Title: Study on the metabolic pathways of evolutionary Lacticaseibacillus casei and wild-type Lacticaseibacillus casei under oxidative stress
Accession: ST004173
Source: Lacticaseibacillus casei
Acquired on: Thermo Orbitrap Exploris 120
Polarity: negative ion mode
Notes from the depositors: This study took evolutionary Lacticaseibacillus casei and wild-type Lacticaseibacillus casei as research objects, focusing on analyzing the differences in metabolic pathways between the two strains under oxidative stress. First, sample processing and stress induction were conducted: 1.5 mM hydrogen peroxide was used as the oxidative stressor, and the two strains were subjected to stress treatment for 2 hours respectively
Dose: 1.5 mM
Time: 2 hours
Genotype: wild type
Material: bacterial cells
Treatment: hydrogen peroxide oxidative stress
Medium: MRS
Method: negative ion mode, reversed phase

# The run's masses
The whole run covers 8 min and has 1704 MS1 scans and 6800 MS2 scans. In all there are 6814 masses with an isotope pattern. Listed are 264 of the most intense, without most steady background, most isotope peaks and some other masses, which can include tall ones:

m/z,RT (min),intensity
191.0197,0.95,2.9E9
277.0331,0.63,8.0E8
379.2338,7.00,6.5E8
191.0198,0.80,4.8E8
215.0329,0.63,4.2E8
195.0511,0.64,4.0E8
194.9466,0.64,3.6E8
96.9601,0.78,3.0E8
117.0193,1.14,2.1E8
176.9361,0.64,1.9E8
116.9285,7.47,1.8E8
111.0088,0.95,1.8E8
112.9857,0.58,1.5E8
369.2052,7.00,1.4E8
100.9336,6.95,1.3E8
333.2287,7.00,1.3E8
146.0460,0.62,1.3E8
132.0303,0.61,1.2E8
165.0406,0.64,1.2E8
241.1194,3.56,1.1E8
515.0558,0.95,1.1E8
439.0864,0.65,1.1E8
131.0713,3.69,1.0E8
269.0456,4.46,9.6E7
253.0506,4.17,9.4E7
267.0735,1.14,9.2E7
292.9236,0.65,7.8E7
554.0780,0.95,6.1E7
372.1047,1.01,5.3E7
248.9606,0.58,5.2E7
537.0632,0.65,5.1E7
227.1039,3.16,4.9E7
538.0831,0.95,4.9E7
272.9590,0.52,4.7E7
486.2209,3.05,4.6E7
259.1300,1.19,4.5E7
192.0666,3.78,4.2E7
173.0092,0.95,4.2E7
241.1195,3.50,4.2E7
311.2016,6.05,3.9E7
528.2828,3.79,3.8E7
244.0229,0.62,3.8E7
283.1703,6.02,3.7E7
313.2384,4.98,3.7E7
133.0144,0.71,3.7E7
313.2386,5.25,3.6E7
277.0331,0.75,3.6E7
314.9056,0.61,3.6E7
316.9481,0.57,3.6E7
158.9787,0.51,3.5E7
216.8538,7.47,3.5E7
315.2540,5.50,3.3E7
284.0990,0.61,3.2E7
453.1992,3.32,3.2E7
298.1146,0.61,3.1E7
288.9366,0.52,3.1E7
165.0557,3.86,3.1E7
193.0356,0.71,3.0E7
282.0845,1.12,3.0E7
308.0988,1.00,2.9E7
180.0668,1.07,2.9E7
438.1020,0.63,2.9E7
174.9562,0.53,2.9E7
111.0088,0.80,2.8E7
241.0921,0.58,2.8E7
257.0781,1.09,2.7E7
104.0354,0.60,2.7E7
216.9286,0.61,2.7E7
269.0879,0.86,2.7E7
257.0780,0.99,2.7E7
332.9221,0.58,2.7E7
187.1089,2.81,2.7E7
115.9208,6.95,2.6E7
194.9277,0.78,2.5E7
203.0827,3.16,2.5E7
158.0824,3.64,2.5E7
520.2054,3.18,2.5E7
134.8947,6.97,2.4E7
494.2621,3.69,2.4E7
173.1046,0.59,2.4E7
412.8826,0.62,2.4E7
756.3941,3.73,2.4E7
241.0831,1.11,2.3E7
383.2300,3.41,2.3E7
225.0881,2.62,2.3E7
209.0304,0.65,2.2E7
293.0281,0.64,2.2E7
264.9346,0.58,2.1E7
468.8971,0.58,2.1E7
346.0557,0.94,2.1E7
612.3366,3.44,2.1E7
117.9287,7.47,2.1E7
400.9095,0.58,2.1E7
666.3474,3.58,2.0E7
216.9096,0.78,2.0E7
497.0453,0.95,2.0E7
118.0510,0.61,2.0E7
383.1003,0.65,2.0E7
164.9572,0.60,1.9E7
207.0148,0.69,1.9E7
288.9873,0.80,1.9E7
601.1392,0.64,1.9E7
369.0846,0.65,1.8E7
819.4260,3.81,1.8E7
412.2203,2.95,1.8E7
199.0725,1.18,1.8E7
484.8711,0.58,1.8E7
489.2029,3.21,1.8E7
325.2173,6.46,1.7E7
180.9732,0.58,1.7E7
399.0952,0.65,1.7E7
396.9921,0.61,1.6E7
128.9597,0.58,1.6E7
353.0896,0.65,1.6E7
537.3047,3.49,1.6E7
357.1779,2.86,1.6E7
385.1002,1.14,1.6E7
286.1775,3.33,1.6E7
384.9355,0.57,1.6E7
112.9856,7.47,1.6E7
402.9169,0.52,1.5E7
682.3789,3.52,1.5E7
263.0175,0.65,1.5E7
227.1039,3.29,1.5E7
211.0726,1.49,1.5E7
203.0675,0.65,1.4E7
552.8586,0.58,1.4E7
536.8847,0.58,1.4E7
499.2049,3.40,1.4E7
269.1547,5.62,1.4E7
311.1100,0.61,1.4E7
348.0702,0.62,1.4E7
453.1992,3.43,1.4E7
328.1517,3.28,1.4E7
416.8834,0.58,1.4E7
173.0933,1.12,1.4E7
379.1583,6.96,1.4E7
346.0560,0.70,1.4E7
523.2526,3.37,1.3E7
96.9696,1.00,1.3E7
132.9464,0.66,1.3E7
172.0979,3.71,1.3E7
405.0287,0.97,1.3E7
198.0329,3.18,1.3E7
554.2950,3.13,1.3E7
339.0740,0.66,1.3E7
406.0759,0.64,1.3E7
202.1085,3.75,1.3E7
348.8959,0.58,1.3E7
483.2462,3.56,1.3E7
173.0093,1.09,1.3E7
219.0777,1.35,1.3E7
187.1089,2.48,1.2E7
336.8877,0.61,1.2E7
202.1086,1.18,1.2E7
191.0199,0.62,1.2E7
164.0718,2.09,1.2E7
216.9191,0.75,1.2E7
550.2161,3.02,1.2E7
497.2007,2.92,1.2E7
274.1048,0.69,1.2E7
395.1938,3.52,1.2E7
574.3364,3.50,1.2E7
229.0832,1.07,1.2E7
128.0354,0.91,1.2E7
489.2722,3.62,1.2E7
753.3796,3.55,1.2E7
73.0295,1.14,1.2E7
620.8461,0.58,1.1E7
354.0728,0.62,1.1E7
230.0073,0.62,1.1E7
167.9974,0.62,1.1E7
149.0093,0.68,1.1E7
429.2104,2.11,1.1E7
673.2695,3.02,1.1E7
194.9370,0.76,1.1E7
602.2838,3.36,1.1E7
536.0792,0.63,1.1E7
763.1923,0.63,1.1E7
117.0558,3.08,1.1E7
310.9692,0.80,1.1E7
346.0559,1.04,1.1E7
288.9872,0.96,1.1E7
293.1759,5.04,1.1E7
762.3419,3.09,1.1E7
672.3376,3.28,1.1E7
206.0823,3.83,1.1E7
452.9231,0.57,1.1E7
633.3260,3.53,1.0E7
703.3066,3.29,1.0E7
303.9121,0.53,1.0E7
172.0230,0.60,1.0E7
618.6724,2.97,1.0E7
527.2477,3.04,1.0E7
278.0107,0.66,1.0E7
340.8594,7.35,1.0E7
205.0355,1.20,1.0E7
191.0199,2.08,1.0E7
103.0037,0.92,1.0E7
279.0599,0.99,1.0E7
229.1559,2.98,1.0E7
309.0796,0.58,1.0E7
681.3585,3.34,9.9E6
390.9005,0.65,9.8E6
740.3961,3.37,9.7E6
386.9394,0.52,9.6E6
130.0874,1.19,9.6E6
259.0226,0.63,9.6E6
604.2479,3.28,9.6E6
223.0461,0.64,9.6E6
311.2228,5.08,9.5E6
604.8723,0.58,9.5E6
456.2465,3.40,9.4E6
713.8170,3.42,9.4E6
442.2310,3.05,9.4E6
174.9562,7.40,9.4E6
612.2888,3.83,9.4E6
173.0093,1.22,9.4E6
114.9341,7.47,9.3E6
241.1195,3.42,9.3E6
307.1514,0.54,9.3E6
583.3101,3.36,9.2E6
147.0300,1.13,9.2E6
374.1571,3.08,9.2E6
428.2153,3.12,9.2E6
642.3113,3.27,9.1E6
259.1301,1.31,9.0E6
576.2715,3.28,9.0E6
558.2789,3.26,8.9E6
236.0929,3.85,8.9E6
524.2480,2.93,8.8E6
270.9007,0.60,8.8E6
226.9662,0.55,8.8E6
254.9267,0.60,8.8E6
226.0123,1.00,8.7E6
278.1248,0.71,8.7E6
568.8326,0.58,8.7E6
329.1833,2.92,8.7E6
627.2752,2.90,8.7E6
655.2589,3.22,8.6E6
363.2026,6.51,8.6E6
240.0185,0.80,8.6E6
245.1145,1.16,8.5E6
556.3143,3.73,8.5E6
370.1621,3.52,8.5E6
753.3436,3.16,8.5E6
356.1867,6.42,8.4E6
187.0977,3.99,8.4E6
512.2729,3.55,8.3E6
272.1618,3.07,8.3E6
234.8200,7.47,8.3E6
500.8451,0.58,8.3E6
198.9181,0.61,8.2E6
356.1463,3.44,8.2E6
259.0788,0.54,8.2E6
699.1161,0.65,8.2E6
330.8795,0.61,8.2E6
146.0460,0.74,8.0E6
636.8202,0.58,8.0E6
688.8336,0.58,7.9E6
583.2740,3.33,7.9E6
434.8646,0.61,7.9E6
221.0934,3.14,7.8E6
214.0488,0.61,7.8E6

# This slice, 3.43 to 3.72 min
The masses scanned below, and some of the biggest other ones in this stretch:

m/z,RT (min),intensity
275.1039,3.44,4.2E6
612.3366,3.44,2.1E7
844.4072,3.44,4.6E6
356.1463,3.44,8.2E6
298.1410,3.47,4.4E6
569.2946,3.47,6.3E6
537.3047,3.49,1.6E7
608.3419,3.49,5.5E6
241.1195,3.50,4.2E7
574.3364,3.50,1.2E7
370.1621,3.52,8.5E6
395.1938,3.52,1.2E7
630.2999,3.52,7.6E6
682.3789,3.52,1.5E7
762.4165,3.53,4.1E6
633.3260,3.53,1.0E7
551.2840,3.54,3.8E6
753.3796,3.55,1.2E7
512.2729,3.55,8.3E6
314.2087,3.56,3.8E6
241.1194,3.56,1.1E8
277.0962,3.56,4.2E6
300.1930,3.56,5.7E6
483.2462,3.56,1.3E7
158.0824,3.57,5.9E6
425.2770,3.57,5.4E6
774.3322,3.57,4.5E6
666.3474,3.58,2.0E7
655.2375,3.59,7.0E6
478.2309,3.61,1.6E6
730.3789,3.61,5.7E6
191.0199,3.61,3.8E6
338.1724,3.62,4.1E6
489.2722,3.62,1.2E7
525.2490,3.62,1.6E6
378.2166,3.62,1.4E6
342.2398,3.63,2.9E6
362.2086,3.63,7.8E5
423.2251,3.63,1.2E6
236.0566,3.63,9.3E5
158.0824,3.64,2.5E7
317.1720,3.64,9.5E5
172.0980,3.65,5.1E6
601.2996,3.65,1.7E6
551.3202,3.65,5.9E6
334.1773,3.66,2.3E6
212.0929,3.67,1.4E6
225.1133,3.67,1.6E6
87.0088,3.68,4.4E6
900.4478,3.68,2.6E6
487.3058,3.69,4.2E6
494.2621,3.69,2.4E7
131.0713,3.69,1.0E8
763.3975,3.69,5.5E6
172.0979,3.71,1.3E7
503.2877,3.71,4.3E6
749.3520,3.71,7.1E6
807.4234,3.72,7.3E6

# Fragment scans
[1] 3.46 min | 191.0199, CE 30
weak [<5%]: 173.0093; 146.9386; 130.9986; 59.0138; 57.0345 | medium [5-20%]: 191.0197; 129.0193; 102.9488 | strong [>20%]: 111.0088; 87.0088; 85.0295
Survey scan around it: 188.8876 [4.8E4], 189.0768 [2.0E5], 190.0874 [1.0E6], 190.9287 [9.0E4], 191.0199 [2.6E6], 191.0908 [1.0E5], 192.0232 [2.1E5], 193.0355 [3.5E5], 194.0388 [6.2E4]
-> Neutral formula C6H8O7 ([M-H]-); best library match Citric acid, SMILES O=C(O)CC(O)(CC(=O)O)C(=O)O. Class: Organic acids and derivatives / Carboxylic acids and derivatives.
Peaks: 191.0197 precursor; 173.0093 C6H5O6- loss of H2O; 129.0193 C5H5O4- loss of CH2O3; 111.0088 C5H3O3- loss of CH4O4; 87.0088 C3H3O3- loss of C3H4O4; 85.0295 C4H5O2- loss of C2H2O5; 57.0345 C3H5O- loss of C3H2O6

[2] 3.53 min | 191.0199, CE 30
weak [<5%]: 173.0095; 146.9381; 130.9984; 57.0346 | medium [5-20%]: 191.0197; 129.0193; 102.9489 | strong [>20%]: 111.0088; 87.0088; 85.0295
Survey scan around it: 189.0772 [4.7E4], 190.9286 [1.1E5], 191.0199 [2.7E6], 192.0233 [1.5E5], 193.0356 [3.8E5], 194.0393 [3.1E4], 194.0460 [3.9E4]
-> Citric acid, C6H8O7, [M-H]-, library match (level 2). SMILES O=C(O)CC(O)(CC(=O)O)C(=O)O. (Organic acids and derivatives > Carboxylic acids and derivatives).
Peaks: 191.0197 precursor; 173.0095 C6H5O6- loss of H2O; 130.9984 C4H3O5- from *C(O)(CC(=O)O)C(=O)O; 129.0193 C5H5O4- loss of CH2O3; 111.0088 C5H3O3- loss of CH4O4; 87.0088 C3H3O3- loss of C3H4O4; 85.0295 C4H5O2- loss of C2H2O5; 57.0346 C3H5O- loss of C3H2O6

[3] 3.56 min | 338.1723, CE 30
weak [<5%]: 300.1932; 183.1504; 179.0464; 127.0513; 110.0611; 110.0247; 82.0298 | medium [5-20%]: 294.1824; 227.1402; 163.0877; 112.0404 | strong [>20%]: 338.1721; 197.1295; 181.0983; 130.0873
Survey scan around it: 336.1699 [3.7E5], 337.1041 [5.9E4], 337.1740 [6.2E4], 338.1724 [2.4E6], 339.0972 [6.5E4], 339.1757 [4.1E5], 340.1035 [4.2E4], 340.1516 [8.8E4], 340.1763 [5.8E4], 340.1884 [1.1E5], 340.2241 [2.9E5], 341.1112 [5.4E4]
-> Likely formula C16H25N3O5 ([M-H]-, ion C16H24N3O5-).
Peaks: 338.1721 precursor; 294.1824 C15H24N3O3- loss of CO2; 227.1402 C11H19N2O3- loss of C5H5NO2; 197.1295 C10H17N2O2- loss of C6H7NO3; 183.1504 C10H19N2O- loss of C6H5NO4; 181.0983 C9H13N2O2- loss of C7H11NO3; 163.0877 C9H11N2O- loss of C7H13NO4; 130.0873 C6H12NO2-; 112.0404 C5H6NO2-; 82.0298 C4H4NO-

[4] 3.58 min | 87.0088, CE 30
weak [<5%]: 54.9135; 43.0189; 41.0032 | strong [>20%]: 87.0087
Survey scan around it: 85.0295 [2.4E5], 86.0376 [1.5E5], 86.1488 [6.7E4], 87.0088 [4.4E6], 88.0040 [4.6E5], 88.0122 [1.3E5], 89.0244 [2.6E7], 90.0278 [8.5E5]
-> Ion formula C3H3O3-; adduct and structure open.
Peaks: 87.0087 precursor; 43.0189 C2H3O- loss of CO2; 41.0032 C2HO- loss of CH2O2

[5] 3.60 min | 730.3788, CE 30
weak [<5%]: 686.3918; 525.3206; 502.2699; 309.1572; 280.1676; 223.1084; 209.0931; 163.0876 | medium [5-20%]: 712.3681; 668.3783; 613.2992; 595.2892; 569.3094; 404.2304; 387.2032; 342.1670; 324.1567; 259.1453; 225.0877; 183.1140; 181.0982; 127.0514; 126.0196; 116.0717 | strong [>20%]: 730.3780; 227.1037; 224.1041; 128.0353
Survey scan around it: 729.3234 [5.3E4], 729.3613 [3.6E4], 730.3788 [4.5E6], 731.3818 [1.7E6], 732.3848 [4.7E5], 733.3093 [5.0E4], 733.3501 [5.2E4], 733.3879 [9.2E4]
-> Likely formula C35H53N7O10 ([M-H]-, ion C35H52N7O10-). Class: Carboxylic acids and derivatives.
Peaks: 730.3780 precursor; 712.3681 C35H50N7O9- loss of H2O; 668.3783 C34H50N7O7- loss of CH2O3; 613.2992 C30H41N6O8- loss of C5H11NO2; 595.2892 C30H39N6O7- loss of C5H13NO3; 525.3206 C28H41N6O4-; 404.2304 C20H30N5O4-; 342.1670 C15H24N3O6-; 324.1567 C15H22N3O5-; 309.1572 C14H21N4O4-; 259.1453 C15H19N2O2-; 227.1037 C10H15N2O4-; 225.0877 C10H13N2O4-; 224.1041 C10H14N3O3-; 183.1140 C9H15N2O2-; 181.0982 C9H13N2O2-; 128.0353 C5H6NO3-; 127.0514 C5H7N2O2-; 126.0196 C5H4NO3-; 116.0717 C5H10NO2-

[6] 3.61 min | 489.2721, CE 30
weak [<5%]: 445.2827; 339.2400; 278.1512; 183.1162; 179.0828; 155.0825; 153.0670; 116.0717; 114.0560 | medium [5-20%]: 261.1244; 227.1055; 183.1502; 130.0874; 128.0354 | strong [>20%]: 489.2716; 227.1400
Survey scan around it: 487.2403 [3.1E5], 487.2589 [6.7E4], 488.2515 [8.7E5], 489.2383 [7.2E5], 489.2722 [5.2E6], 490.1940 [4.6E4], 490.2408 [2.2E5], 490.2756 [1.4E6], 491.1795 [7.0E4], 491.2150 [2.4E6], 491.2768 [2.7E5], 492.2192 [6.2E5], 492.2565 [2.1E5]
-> Likely formula C25H38N4O6 ([M-H]-, ion C25H37N4O6-).
Possible structures for C25H38N4O6 [M-H]- (probability): tyrosyl-l-valyl-l-prolyl-l-leucine, CC(C)CC(NC(=O)C1CCCN1C(=O)C(NC(=O)C(N)Cc1ccc(O)cc1)C(C)C)C(=O)O (0.20); CCC(C)C(NC(=O)C1CCCN1C(=O)C(NC(=O)C(N)Cc1ccc(O)cc1)C(C)C)C(=O)O (in silico) (0.06); other (0.74)
Peaks: 489.2716 precursor; 261.1244 C14H17N2O3-; 227.1400 C11H19N2O3-; 183.1502 C10H19N2O-; 155.0825 C7H11N2O2-; 130.0874 C6H12NO2-; 128.0354 C5H6NO3-

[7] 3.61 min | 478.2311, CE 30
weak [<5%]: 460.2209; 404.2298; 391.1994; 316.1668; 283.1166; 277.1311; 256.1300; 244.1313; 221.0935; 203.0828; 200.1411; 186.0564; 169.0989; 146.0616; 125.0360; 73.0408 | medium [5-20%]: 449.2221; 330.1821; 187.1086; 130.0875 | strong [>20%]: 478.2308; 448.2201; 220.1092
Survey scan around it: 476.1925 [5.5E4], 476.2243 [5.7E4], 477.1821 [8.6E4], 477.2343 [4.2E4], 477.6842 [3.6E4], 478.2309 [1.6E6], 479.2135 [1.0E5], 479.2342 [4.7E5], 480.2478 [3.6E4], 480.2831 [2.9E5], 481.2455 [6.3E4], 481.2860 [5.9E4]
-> Likely formula C22H33N5O7 ([M-H]-, ion C22H32N5O7-). Class: Polypeptides.
Peaks: 478.2308 precursor; 460.2209 C22H30N5O6- loss of H2O; 448.2201 C21H30N5O6- loss of CH2O; 330.1821 C18H24N3O3- loss of C4H8N2O4; 256.1300 C11H18N3O4-; 220.1092 C11H14N3O2-; 187.1086 C8H15N2O3-; 186.0564 C11H8NO2-; 146.0616 C9H8NO-; 130.0875 C6H12NO2-

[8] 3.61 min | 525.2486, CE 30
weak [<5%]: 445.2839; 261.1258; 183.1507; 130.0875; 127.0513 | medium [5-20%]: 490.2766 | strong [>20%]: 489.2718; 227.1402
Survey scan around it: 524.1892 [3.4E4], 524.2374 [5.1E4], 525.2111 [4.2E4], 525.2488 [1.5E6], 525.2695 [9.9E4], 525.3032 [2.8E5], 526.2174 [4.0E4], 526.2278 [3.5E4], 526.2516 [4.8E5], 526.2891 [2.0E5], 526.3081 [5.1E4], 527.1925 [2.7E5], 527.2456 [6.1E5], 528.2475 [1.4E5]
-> Appears at about the same time as scan 6, and together they fit one molecule, C25H38N4O6, as [M-H]- there and [M+Cl]- here. So this ion is probably C25H38ClN4O6-.
Possible structures for C25H38N4O6 [M+Cl]- (probability): tyrosyl-l-valyl-l-prolyl-l-leucine, CC(C)CC(NC(=O)C1CCCN1C(=O)C(NC(=O)C(N)Cc1ccc(O)cc1)C(C)C)C(=O)O (0.10); CCC(C)C(NC(=O)C1CCCN1C(=O)C(NC(=O)C(N)Cc1ccc(O)cc1)C(C)C)C(=O)O (in silico) (0.05); other (0.85)
Peaks: 489.2718 C25H37N4O6- loss of HCl; 227.1402 C11H19N2O3-

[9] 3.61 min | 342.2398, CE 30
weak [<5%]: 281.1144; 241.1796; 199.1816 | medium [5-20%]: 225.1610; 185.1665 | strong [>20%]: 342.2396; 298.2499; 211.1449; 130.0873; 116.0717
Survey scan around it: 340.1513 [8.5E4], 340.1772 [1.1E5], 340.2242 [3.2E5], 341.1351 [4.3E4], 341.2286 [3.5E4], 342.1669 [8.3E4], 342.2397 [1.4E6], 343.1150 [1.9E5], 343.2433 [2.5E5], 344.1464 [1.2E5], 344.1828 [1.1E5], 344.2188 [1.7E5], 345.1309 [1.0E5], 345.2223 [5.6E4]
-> Ion formula C17H32N3O4-; adduct and structure open. Class: Polypeptides.
Peaks: 342.2396 precursor; 298.2499 C16H32N3O2- loss of CO2; 225.1610 C12H21N2O2- loss of C5H11NO2; 211.1449 C11H19N2O2- loss of C6H13NO2; 199.1816 C11H23N2O- loss of C6H9NO3; 185.1665 C10H21N2O- loss of C7H11NO3; 130.0873 C6H12NO2-; 116.0717 C5H10NO2-

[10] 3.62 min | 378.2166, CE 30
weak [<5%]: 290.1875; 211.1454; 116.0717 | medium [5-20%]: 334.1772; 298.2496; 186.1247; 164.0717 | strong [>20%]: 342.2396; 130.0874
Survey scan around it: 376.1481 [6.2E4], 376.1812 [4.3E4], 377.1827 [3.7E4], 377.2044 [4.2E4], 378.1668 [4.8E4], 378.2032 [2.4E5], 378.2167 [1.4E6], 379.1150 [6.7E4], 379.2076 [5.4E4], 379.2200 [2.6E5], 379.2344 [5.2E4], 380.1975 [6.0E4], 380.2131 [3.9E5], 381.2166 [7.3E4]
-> Likely formula C17H33N3O4 ([M+Cl]-, ion C17H33ClN3O4-). Class: Polypeptides.
Peaks: 342.2396 C17H32N3O4- loss of HCl; 298.2496 C16H32N3O2- loss of CHClO2; 186.1247 C8H16N3O2- loss of C9H17ClO2; 164.0717 C9H10NO2-; 130.0874 C6H12NO2-; 116.0717 C5H10NO2-

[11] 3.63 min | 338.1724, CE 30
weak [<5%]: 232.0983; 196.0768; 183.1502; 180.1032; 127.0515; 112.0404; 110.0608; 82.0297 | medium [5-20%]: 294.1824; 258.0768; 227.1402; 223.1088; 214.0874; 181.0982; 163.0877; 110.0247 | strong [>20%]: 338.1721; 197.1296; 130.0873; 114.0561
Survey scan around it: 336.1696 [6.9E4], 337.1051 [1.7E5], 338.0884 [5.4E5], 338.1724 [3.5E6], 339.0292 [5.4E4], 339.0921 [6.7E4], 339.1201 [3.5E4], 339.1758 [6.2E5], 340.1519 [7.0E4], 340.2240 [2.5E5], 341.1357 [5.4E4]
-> Likely formula C16H25N3O5 ([M-H]-, ion C16H24N3O5-).
Peaks: 338.1721 precursor; 294.1824 C15H24N3O3- loss of CO2; 227.1402 C11H19N2O3- loss of C5H5NO2; 223.1088 C11H15N2O3- loss of C5H9NO2; 214.0874 C13H12NO2-; 197.1296 C10H17N2O2- loss of C6H7NO3; 183.1502 C10H19N2O- loss of C6H5NO4; 181.0982 C9H13N2O2- loss of C7H11NO3; 163.0877 C9H11N2O- loss of C7H13NO4; 130.0873 C6H12NO2-; 114.0561 C5H8NO2-; 112.0404 C5H6NO2-; 110.0247 C5H4NO2-

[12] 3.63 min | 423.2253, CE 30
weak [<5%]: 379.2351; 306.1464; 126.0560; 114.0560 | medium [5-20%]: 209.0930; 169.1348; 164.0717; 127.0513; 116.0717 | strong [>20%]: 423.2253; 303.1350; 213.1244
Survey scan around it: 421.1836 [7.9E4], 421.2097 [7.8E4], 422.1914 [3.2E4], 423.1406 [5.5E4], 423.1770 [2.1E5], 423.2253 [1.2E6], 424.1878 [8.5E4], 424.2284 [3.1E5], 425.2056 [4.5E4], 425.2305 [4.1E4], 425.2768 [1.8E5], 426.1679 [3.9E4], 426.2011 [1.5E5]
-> Likely formula C20H32N4O6 ([M-H]-, ion C20H31N4O6-). Class: Polypeptides.
Possible structures for C20H32N4O6 [M-H]- (probability): CC(C)C(NC(=O)C1CCCN1C(=O)C(NC(=O)C1CCC(=O)N1)C(C)C)C(=O)O (in silico) (0.15); CCCC(NC(=O)C1CCC(=O)N1)C(=O)N1CCCC1C(=O)NC(C(=O)O)C(C)C (in silico) (0.03); other (0.82)
Peaks: 423.2253 precursor; 303.1350 C16H19N2O4- loss of C4H12N2O2; 213.1244 C10H17N2O3-; 209.0930 C10H13N2O3-; 169.1348 C9H17N2O-; 164.0717 C9H10NO2-; 127.0513 C5H7N2O2-; 116.0717 C5H10NO2-; 114.0560 C5H8NO2-

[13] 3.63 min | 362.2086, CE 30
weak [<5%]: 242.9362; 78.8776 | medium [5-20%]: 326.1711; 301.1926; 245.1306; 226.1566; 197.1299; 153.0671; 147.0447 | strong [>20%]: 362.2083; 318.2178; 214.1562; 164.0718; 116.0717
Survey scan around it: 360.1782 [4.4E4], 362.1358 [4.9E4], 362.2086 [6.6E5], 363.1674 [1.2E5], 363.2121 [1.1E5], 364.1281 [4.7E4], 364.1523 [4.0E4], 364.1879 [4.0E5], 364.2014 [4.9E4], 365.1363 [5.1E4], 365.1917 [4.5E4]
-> Formula C19H29N3O4 ([M-H]-), rings plus double bonds: 7. No structure assigned.
Peaks: 362.2083 precursor; 318.2178 C18H28N3O2- loss of CO2; 301.1926 C18H25N2O2- loss of CH3NO2; 226.1566 C11H20N3O2- loss of C8H8O2; 214.1562 C10H20N3O2- loss of C9H8O2; 197.1299 C10H17N2O2- loss of C9H11NO2; 164.0718 C9H10NO2- loss of C10H18N2O2; 153.0671 C7H9N2O2-; 147.0447 C9H7O2-; 116.0717 C5H10NO2-

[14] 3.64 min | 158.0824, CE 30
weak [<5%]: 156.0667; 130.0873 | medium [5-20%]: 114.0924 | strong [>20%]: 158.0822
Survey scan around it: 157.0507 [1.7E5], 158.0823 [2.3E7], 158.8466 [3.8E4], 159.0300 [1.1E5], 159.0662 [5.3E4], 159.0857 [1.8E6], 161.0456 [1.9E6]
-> Likely formula C7H13NO3 ([M-H]-, ion C7H12NO3-). Class: Carboxylic acids and derivatives.
Possible structures for C7H13NO3 [M-H]- (probability): 2-formamido-4-methylpentanoic acid, CC(C)CC(NC=O)C(=O)O (0.10); 2-formamido-3-methylpentanoic acid, CCC(C)C(NC=O)C(=O)O (0.10); 3-amino-5-methyl-2-oxohexanoic acid, CC(C)CC(N)C(=O)C(=O)O (0.09); 2-[formyl(methyl)amino]pentanoic acid, CCCC(C(=O)O)N(C)C=O (0.05); other (0.66)
Peaks: 158.0822 precursor; 130.0873 C6H12NO2- loss of CO; 114.0924 C6H12NO- loss of CO2

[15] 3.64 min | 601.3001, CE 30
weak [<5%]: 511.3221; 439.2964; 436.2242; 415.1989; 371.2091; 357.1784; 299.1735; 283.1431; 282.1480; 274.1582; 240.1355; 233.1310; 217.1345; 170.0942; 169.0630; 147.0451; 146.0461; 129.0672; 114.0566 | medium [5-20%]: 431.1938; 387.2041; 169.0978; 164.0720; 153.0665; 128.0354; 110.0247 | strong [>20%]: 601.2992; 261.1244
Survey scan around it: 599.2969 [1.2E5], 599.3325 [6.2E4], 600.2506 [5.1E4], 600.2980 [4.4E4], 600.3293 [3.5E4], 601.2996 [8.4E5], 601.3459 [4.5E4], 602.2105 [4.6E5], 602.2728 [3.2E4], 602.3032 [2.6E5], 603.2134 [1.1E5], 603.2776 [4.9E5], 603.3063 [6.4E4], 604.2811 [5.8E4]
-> Likely formula C29H42N6O8 ([M-H]-, ion C29H41N6O8-).
Peaks: 601.2992 precursor; 439.2964 C27H39N2O3- loss of C2H2N4O5; 436.2242 C25H30N3O4- loss of C4H11N3O4; 431.1938 C21H27N4O6- loss of C8H14N2O2; 415.1989 C21H27N4O5- loss of C8H14N2O3; 387.2041 C20H27N4O4-; 371.2091 C20H27N4O3-; 357.1784 C15H25N4O6-; 261.1244 C14H17N2O3-; 240.1355 C11H18N3O3-; 217.1345 C13H17N2O-; 170.0942 C7H12N3O2-; 169.0978 C8H13N2O2-; 164.0720 C9H10NO2-; 153.0665 C7H9N2O2-; 147.0451 C9H7O2-; 146.0461 C5H8NO4-; 129.0672 C5H9N2O2-; 128.0354 C5H6NO3-; 114.0566 C5H8NO2-; 110.0247 C5H4NO2-

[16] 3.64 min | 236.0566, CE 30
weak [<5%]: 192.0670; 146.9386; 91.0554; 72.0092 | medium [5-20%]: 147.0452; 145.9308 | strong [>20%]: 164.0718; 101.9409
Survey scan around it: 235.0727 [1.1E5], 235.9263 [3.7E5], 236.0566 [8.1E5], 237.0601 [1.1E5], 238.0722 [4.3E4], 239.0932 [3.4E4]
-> Ion formula C11H10NO5-; adduct and structure open. Class: Carboxylic acids and derivatives.
Peaks: 164.0718 C9H10NO2- loss of C2O3; 147.0452 C9H7O2- loss of C2H3NO3

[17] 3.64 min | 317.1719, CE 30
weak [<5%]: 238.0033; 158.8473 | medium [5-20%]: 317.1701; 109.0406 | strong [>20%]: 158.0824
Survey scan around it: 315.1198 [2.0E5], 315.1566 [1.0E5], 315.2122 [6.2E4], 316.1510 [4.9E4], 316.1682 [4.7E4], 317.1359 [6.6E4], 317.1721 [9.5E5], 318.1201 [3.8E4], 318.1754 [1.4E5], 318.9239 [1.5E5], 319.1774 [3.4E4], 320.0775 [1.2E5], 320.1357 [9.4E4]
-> Comes out with scan 14, and the two masses fit one molecule, C7H13NO3, as [M-H]- there and [2M-H]- here. So this ion is probably C14H25N2O6-.
Peaks: 317.1701 precursor; 158.0824 C7H12NO3- loss of C7H13NO3; 109.0406 C5H5N2O-

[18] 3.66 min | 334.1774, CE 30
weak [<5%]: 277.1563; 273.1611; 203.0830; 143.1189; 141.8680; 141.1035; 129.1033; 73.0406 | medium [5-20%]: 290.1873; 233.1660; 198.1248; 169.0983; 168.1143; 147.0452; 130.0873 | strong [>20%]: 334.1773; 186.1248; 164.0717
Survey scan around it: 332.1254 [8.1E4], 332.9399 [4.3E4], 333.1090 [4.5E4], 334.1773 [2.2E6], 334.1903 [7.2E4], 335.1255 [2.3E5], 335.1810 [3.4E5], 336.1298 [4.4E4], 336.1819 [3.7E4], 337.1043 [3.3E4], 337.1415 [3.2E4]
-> Likely formula C17H25N3O4 ([M-H]-, ion C17H24N3O4-).
Possible structures for C17H25N3O4 [M-H]- (probability): Gly-Leu-Phe, CC(C)CC(NC(=O)CN)C(=O)NC(Cc1ccccc1)C(=O)O (0.08); Gly-Ile-Phe, CCC(C)C(NC(=O)CN)C(=O)NC(Cc1ccccc1)C(=O)O (0.04); other (0.88)
Peaks: 334.1773 precursor; 290.1873 C16H24N3O2- loss of CO2; 273.1611 C16H21N2O2- loss of CH3NO2; 233.1660 C14H21N2O- loss of C3H3NO3; 198.1248 C9H16N3O2- loss of C8H8O2; 186.1248 C8H16N3O2- loss of C9H8O2; 169.0983 C8H13N2O2- loss of C9H11NO2; 168.1143 C8H14N3O- loss of C9H10O3; 164.0717 C9H10NO2- loss of C8H14N2O2; 147.0452 C9H7O2- loss of C8H17N3O2; 130.0873 C6H12NO2-; 129.1033 C6H13N2O-; 73.0406 C2H5N2O-

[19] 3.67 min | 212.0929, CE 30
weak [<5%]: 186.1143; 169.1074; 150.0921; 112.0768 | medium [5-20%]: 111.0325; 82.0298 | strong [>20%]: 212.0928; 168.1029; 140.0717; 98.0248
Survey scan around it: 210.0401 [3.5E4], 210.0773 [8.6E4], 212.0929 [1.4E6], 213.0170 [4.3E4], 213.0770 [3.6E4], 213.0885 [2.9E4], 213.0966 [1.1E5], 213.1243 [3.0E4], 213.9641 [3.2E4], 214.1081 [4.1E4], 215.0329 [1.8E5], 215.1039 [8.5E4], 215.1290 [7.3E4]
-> Ion formula C10H14NO4-; adduct and structure open. Class: Carboxylic acids and derivatives.
Peaks: 212.0928 precursor; 168.1029 C9H14NO2- loss of CO2; 140.0717 C7H10NO2- loss of C3H4O2; 111.0325 C5H5NO2-•; 98.0248 C4H4NO2- loss of C6H10O2; 82.0298 C4H4NO- loss of C6H10O3

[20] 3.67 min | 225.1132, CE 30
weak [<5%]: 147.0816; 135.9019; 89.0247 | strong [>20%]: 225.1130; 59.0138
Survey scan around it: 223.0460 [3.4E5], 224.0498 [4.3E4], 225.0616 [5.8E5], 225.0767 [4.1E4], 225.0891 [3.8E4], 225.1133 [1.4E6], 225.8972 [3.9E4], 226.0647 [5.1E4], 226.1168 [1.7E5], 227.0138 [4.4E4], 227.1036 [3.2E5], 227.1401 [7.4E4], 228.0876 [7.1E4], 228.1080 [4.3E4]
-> Likely formula C12H18O4 ([M-H]-, ion C12H17O4-).
Possible structures for C12H18O4 [M-H]- (probability): 12-hydroxyjasmonic acid, O=C(O)CC1CCC(=O)C1CC=CCCO (0.42); 4'-hydroxyjasmonic acid, CC(O)C=CCC1C(=O)CCC1CC(=O)O (0.06); other (0.52)
Peaks: 225.1130 precursor; 59.0138 C2H3O2- loss of C10H14O2

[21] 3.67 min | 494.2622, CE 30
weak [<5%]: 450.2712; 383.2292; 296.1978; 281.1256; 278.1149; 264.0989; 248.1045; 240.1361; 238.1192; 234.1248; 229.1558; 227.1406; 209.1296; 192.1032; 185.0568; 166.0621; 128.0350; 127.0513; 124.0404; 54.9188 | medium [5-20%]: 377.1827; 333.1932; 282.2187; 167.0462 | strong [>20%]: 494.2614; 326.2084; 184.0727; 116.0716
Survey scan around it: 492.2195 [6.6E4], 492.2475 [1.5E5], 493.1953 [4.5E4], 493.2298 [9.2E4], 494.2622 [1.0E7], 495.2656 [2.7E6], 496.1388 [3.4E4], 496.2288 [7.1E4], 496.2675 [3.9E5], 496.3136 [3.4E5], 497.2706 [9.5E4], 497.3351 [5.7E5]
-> Likely formula C23H37N5O7 ([M-H]-, ion C23H36N5O7-). Class: Polypeptides.
Peaks: 494.2614 precursor; 377.1827 C18H25N4O5- loss of C5H11NO2; 333.1932 C17H25N4O3- loss of C6H11NO4; 326.2084 C16H28N3O4- loss of C7H8N2O3; 296.1978 C15H26N3O3- loss of C8H10N2O4; 282.2187 C15H28N3O2-; 281.1256 C12H17N4O4-; 264.0989 C12H14N3O4-; 238.1192 C11H16N3O3-; 229.1558 C11H21N2O3-; 209.1296 C11H17N2O2-; 185.0568 C7H9N2O4-; 184.0727 C7H10N3O3-; 167.0462 C7H7N2O3-; 166.0621 C7H8N3O2-; 127.0513 C5H7N2O2-; 116.0716 C5H10NO2-

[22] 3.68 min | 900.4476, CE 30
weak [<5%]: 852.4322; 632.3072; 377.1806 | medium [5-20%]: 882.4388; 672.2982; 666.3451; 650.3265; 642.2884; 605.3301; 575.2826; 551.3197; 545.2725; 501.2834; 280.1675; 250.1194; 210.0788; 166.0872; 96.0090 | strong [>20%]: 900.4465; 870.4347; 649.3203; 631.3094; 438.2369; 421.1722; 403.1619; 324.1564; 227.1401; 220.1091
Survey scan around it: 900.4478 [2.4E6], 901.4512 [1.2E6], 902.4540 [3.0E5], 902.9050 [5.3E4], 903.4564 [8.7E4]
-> Likely formula C42H63N9O13 ([M-H]-, ion C42H62N9O13-).
Peaks: 900.4465 precursor; 882.4388 C42H60N9O12- loss of H2O; 870.4347 C41H60N9O12- loss of CH2O; 649.3203 C30H45N6O10-; 632.3072 C33H46NO11-; 501.2834 C25H37N6O5-; 324.1564 C15H22N3O5-; 280.1675 C14H22N3O3-; 250.1194 C12H16N3O3-; 227.1401 C11H19N2O3-; 220.1091 C11H14N3O2-; 210.0788 C11H8N5-; 166.0872 C9H12NO2-; 96.0090 C4H2NO2-

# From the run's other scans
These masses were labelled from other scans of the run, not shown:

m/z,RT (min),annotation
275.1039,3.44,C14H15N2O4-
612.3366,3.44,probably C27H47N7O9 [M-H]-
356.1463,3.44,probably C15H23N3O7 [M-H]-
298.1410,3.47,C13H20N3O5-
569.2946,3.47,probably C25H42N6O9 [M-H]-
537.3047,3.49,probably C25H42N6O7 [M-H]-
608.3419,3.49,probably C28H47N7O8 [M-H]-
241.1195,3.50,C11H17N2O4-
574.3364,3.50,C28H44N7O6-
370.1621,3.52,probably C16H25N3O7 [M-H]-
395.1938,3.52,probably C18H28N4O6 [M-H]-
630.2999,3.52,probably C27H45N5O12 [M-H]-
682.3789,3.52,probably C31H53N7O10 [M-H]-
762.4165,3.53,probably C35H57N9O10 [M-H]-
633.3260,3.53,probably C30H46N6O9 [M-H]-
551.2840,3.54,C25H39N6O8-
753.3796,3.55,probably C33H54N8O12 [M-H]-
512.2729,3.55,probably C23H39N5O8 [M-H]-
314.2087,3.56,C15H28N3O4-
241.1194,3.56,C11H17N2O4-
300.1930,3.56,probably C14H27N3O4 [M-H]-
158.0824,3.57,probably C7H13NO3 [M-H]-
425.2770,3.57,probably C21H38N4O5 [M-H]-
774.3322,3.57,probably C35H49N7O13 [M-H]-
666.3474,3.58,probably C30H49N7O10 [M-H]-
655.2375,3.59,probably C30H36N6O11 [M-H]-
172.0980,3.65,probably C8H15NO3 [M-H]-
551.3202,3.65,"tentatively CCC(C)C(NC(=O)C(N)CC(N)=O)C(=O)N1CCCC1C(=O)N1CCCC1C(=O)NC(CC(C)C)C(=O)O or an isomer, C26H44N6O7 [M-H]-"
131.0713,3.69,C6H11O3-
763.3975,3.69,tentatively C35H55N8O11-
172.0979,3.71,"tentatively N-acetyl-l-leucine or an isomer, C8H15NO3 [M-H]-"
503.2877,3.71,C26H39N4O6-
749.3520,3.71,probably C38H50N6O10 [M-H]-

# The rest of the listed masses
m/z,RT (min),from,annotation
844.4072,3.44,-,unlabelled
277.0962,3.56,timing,probably [M+Cl]- of the molecule that gives 241.1194 (C11H18N2O4)
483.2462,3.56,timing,probably [2M-H]- of the molecule that gives 241.1194 (C11H18N2O4)
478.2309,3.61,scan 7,probably C22H33N5O7 [M-H]-
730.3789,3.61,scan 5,probably C35H53N7O10 [M-H]-
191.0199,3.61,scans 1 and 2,"putatively Citric acid, C6H8O7 [M-H]-"
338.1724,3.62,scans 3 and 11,probably C16H25N3O5 [M-H]-
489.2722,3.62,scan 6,probably C25H38N4O6 [M-H]-
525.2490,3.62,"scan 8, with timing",probably [M+Cl]- of the molecule that gives 489.2722 (C25H38N4O6)
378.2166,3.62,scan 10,probably C17H33N3O4 [M+Cl]-
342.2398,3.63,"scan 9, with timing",probably [M-H]- of the molecule that gives 378.2166 (C17H33N3O4)
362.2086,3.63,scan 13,probably C19H29N3O4 [M-H]-
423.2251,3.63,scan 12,probably C20H32N4O6 [M-H]-
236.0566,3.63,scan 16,C11H10NO5-
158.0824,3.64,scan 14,probably C7H13NO3 [M-H]-
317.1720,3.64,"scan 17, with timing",probably [2M-H]- of the molecule that gives 158.0824 (C7H13NO3)
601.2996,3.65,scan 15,probably C29H42N6O8 [M-H]-
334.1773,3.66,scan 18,probably C17H25N3O4 [M-H]-
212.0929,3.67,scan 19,C10H14NO4-
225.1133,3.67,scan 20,probably C12H18O4 [M-H]-
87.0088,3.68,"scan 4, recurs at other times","C3H3O3- (perhaps background, or a peak's tail)"
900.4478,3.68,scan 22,probably C42H63N9O13 [M-H]-
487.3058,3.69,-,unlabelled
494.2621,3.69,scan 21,probably C23H37N5O7 [M-H]-
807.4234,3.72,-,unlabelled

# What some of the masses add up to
- At 3.56 min, 3 masses probably come from one molecule, C11H18N2O4: 241.1194 [M-H]-, 277.0962 [M+Cl]- and 483.2462 [2M-H]-.
- At 3.62 min, 2 masses probably come from one molecule, C25H38N4O6: 489.2722 [M-H]- and 525.2490 [M+Cl]-.
- At 3.62 min, 2 masses probably come from one molecule, C17H33N3O4: 378.2166 [M+Cl]- and 342.2398 [M-H]-.
- At 3.64 min, 2 masses probably come from one molecule, C7H13NO3: 158.0824 [M-H]- and 317.1720 [2M-H]-.